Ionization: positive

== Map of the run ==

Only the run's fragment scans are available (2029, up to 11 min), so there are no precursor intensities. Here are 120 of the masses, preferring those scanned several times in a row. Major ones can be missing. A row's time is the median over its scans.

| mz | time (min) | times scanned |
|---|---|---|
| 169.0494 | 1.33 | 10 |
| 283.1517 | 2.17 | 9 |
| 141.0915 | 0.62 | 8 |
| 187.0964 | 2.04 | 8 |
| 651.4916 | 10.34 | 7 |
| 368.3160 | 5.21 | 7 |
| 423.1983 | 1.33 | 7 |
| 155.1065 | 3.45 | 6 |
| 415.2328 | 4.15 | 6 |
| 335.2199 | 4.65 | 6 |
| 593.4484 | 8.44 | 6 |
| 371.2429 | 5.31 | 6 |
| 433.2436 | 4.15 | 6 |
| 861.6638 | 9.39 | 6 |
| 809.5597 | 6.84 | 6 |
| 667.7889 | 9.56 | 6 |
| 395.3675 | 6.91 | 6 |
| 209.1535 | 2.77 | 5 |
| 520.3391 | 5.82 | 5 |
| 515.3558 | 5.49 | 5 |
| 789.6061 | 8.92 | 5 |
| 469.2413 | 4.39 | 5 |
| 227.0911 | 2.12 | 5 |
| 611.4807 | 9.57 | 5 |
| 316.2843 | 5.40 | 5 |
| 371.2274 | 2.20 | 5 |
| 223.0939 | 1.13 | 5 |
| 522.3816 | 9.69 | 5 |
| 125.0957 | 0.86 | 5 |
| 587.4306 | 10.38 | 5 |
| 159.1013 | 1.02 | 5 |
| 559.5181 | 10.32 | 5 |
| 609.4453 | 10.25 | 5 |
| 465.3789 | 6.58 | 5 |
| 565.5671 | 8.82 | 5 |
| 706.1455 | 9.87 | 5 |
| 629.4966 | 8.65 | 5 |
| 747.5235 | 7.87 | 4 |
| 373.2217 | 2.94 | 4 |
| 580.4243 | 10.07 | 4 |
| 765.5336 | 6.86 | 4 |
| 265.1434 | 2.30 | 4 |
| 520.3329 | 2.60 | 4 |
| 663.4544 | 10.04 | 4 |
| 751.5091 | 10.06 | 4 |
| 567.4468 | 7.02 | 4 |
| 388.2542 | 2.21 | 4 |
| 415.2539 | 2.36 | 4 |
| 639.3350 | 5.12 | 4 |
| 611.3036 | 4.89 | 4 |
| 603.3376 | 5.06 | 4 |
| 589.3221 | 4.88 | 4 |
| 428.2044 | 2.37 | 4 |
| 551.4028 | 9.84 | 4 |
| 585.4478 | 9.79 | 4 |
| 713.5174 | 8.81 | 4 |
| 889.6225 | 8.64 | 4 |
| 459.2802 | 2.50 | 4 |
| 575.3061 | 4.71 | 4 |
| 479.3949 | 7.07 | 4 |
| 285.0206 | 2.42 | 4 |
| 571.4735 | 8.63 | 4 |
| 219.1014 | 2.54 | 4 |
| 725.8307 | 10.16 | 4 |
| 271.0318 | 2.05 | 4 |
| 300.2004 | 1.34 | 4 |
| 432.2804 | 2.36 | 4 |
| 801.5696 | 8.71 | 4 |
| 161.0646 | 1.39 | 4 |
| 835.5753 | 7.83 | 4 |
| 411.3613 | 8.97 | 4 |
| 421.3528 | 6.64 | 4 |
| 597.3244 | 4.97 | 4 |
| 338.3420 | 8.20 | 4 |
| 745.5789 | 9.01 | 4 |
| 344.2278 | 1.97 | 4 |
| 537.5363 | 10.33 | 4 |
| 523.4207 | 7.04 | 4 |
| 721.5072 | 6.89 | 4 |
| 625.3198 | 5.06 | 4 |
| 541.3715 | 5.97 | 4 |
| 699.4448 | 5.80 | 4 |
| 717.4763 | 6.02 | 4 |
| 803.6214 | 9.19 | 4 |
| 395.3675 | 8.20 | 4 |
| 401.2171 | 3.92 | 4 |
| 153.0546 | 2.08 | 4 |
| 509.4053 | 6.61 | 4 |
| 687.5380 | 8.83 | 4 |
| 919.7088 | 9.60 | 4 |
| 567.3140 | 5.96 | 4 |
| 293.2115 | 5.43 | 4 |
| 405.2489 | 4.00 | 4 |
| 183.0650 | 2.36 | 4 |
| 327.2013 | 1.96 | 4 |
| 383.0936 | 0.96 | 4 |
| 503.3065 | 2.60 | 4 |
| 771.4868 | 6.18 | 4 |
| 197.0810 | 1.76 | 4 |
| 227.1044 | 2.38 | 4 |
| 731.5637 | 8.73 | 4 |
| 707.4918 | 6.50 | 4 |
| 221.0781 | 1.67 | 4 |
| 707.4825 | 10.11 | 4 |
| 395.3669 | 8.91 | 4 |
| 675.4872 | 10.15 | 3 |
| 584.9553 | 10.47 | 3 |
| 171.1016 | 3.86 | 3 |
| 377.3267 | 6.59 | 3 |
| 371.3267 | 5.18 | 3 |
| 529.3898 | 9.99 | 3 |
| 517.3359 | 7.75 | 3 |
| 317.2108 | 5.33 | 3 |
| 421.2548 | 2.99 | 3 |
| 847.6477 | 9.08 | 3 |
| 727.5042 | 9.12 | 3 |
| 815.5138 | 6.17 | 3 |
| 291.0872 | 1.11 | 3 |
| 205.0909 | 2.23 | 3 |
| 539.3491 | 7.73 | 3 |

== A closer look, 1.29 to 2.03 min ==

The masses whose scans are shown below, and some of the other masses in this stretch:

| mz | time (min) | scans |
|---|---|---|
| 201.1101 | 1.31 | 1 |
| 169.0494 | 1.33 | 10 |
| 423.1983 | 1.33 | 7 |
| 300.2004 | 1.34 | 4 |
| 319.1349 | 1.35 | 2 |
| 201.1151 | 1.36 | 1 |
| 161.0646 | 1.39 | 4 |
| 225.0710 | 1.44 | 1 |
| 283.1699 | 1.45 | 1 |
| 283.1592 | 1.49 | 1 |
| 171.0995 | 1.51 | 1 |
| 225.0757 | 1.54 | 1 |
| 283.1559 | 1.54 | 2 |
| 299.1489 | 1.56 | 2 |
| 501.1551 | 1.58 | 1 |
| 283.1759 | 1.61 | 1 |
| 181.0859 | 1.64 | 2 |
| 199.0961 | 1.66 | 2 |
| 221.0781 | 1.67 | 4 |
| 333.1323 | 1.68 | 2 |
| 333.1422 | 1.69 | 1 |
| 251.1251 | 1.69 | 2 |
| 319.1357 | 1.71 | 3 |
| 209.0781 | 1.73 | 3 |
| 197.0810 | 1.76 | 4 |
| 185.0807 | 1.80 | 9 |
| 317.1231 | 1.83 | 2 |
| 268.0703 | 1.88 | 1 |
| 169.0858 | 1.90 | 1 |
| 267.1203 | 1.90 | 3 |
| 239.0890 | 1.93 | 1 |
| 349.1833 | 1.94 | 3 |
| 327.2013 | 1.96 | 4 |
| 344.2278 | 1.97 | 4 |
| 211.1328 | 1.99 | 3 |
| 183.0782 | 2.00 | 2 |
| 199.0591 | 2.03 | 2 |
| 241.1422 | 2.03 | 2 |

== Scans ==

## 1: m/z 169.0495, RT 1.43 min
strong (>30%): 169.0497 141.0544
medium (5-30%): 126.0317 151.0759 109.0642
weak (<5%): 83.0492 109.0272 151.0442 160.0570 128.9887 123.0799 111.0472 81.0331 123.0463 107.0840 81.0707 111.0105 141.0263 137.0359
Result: C8H9O4+; most likely C8H8O4 as [M+H]+. No structure assigned.
Peaks: 169.0497 = precursor | 141.0544 = C7H9O3+ (CO lost) | 126.0317 = C6H6O3+• | 83.0492 = C5H7O+ (C3H2O3 lost) | 81.0707 = C6H9+ (C2O4 lost) | 81.0331 = C5H5O+ (C3H4O3 lost)

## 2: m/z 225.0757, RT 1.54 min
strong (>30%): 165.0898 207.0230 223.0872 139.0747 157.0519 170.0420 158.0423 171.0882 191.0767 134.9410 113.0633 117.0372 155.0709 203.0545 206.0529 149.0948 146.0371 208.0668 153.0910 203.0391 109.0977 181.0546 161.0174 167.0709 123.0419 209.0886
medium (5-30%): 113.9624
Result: Best ion formula, uncertain: C11H13O5+. Possibly formed in the source.

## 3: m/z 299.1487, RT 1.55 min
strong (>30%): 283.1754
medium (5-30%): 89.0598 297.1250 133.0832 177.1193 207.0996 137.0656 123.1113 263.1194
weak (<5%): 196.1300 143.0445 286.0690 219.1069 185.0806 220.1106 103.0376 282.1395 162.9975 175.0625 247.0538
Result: Best ion formula, uncertain: C15H23O6+. The call may need more than this one scan. Much of the strong signal is not assigned to this ion.

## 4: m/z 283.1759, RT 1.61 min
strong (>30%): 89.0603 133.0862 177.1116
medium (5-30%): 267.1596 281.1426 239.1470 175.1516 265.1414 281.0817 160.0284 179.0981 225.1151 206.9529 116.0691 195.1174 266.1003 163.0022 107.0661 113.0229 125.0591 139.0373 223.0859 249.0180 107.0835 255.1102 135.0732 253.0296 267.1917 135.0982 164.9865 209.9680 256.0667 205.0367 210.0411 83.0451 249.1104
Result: [M+H]+ of C12H26O7; best candidate, uncertain: Hexaethylene glycol, OCCOCCOCCOCCOCCOCCO. This scan alone may not settle the call.
Peaks: 177.1116 = C8H17O4+ | 133.0862 = C6H13O3+ | 125.0591 = C7H9O2+ | 113.0229 = C5H5O3+ | 89.0603 = C4H9O2+
Candidates for C12H26O7 [M+H]+, with the chance of each: Hexaethylene glycol, OCCOCCOCCOCCOCCOCCO (0.52) | COC(COCCOCCOCCOCCO)OC (0.03) | not listed (0.45)

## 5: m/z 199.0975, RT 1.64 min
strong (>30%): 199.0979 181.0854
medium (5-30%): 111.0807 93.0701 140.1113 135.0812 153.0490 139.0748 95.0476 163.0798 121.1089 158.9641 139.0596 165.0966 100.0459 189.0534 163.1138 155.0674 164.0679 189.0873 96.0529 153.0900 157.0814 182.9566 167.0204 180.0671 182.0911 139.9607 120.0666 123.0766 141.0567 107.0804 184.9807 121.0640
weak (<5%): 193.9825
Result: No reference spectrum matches. No confident formula. Neutral losses: CH2O2 + H2O to 135.0812. Small ions: 111.0807 C7H11O+, 93.0701 C7H9+.

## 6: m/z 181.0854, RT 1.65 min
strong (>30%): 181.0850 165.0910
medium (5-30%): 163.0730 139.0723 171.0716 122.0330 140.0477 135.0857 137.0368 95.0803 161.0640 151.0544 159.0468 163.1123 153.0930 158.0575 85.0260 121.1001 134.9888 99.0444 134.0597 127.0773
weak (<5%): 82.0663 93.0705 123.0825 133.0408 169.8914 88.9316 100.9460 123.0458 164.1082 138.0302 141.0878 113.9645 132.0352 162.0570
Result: Ion formula C10H13O3+; adduct and structure open. This scan alone may not settle the call.

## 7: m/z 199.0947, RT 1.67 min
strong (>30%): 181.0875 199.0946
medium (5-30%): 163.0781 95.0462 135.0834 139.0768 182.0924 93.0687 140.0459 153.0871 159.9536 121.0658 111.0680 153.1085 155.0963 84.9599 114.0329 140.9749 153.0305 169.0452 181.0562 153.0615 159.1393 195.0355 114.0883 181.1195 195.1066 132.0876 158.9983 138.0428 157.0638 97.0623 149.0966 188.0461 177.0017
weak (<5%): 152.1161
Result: Best ion formula, uncertain: C8H16NaO4+. This scan alone may not settle the call.

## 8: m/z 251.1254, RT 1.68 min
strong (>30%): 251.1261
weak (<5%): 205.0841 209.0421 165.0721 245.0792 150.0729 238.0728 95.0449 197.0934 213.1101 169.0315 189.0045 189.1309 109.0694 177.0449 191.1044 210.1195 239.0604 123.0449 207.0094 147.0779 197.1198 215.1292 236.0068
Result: Best ion formula, uncertain: C12H20NaO4+.

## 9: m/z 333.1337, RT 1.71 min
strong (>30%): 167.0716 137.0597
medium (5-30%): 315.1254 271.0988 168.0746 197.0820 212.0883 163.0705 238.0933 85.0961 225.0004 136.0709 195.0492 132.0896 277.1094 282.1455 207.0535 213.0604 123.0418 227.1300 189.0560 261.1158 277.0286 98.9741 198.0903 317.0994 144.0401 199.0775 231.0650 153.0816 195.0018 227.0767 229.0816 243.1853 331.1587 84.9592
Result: Best ion formula, uncertain: C18H21O6+.

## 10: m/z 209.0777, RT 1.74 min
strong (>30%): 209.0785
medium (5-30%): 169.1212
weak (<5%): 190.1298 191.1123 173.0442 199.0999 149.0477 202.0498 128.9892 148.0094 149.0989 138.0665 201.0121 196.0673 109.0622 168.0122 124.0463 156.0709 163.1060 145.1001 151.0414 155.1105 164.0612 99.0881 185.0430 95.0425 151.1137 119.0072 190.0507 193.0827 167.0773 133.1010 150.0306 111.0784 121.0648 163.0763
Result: Best ion formula, uncertain: C9H14NaO4+. This scan alone may not settle the call.

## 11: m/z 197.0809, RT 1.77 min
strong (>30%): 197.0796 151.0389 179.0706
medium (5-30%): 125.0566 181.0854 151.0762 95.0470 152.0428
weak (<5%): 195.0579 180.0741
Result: C10H13O4+; most likely C10H12O4 as [M+H]+. No structure assigned. This scan alone may not settle the call.
Peaks: 197.0796 = precursor | 179.0706 = C10H11O3+ (H2O lost) | 151.0389 = C8H7O3+ (C2H6O lost)
Candidates for C10H12O4 [M+H]+, with the chance of each: beta-Hydroxypropiovanillone, COc1cc(C(=O)CCO)ccc1O (0.11) | not listed (0.89)

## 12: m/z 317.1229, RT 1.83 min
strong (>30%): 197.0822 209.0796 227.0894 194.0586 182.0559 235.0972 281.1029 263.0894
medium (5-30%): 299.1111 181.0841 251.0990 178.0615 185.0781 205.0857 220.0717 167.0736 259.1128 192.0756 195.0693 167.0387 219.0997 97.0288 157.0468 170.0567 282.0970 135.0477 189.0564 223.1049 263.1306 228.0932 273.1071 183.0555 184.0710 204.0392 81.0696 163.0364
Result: Ion formula C14H21O8+; adduct and structure open. This scan alone may not settle the call.

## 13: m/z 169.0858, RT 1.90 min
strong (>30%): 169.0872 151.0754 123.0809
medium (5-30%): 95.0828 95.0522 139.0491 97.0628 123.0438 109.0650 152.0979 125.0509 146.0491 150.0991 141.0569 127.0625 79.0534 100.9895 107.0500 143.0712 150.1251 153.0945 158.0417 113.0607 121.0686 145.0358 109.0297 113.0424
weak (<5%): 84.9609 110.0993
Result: C9H13O3+; most likely C9H12O3 as [M+H]+. No structure assigned.

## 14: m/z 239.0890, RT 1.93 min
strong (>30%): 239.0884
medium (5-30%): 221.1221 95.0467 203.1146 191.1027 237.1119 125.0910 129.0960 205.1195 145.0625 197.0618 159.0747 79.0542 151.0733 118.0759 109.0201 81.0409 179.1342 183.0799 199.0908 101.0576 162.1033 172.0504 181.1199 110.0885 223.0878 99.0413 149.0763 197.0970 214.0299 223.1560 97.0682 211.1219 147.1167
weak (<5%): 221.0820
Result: Best ion formula, uncertain: C10H16NaO5+. This ion alone may not settle the call.

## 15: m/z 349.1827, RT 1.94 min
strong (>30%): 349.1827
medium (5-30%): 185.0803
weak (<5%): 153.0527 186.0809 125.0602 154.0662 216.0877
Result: [M+Na]+ of C14H30O8; best candidate, uncertain: heptaethylene glycol, OCCOCCOCCOCCOCCOCCOCCO. This ion alone may not settle the call.
Peaks: 349.1827 = precursor | 185.0803 = C9H13O4+ | 125.0602 = C7H9O2+

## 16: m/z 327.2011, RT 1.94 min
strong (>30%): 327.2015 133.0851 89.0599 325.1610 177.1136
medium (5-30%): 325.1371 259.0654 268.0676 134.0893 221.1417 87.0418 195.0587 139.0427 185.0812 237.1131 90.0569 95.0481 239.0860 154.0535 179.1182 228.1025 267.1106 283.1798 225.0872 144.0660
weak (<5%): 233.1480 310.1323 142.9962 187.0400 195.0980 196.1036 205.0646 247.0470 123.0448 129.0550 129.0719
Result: Appears at about the same time as scan 15, and the two masses fit one molecule, C14H30O8, as [M+Na]+ there and [M+H]+ here. [M+H]+ of C14H30O8; best candidate, uncertain: heptaethylene glycol, OCCOCCOCCOCCOCCOCCOCCO.

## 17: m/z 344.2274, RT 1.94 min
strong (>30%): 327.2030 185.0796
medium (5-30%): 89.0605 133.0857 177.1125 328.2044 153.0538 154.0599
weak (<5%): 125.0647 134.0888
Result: Comes out with scan 15, and together they fit one molecule, C14H30O8, as [M+Na]+ there and [M+NH4]+ here. The ion is then C14H34NO8+.

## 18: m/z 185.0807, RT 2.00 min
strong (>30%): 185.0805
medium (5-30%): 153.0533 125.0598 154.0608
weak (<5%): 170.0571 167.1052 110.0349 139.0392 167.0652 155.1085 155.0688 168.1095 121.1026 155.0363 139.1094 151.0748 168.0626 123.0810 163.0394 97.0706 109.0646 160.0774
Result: Ion formula C9H13O4+; adduct and structure open. This scan alone may not settle the call.

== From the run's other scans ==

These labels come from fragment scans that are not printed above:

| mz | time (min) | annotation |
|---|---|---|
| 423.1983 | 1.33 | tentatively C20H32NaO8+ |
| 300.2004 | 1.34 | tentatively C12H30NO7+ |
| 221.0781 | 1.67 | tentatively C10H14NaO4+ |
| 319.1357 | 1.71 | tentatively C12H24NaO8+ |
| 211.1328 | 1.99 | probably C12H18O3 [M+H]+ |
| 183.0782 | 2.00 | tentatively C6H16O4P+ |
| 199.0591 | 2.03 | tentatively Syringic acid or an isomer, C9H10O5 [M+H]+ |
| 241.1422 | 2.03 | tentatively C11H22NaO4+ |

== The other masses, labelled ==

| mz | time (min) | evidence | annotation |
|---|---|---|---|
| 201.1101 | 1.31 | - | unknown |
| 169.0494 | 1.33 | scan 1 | probably C8H8O4 [M+H]+ |
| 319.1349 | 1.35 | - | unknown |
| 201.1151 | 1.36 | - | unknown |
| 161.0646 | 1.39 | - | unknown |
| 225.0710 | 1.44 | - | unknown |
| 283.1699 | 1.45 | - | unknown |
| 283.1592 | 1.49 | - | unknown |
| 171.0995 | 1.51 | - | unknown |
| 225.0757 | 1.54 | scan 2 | tentatively C11H13O5+ |
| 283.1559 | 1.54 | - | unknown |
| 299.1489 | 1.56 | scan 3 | tentatively C15H23O6+ (the spectrum may be mixed) |
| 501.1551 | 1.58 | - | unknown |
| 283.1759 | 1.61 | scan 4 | tentatively Hexaethylene glycol, C12H26O7 [M+H]+, usually a lab contaminant |
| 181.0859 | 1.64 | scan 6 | probably C10H13O3+ |
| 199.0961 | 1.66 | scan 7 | tentatively C8H16NaO4+ |
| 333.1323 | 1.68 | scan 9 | tentatively C18H21O6+ |
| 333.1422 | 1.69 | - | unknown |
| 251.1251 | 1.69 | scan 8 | tentatively C12H20NaO4+ |
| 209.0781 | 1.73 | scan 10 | tentatively C9H14NaO4+ |
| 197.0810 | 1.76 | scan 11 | probably C10H12O4 [M+H]+ |
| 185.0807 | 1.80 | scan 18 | probably C9H13O4+ |
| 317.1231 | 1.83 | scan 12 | probably C14H21O8+ |
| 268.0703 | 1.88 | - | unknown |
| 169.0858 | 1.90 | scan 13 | probably C9H12O3 [M+H]+ |
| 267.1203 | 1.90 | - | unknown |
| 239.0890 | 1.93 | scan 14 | tentatively C10H16NaO5+ |
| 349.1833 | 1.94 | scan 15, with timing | probably [M+Na]+ of the molecule that gives 327.2013 (tentatively heptaethylene glycol), usually a lab contaminant |
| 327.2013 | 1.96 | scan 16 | tentatively heptaethylene glycol, C14H30O8 [M+H]+, usually a lab contaminant |
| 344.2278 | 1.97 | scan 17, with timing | probably [M+NH4]+ of the molecule that gives 327.2013 (tentatively heptaethylene glycol), usually a lab contaminant |

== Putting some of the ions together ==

- At 1.96 min, 3 masses probably come from one molecule, tentatively heptaethylene glycol (C14H30O8), usually a lab contaminant: 327.2013 [M+H]+, 349.1833 [M+Na]+ and 344.2278 [M+NH4]+.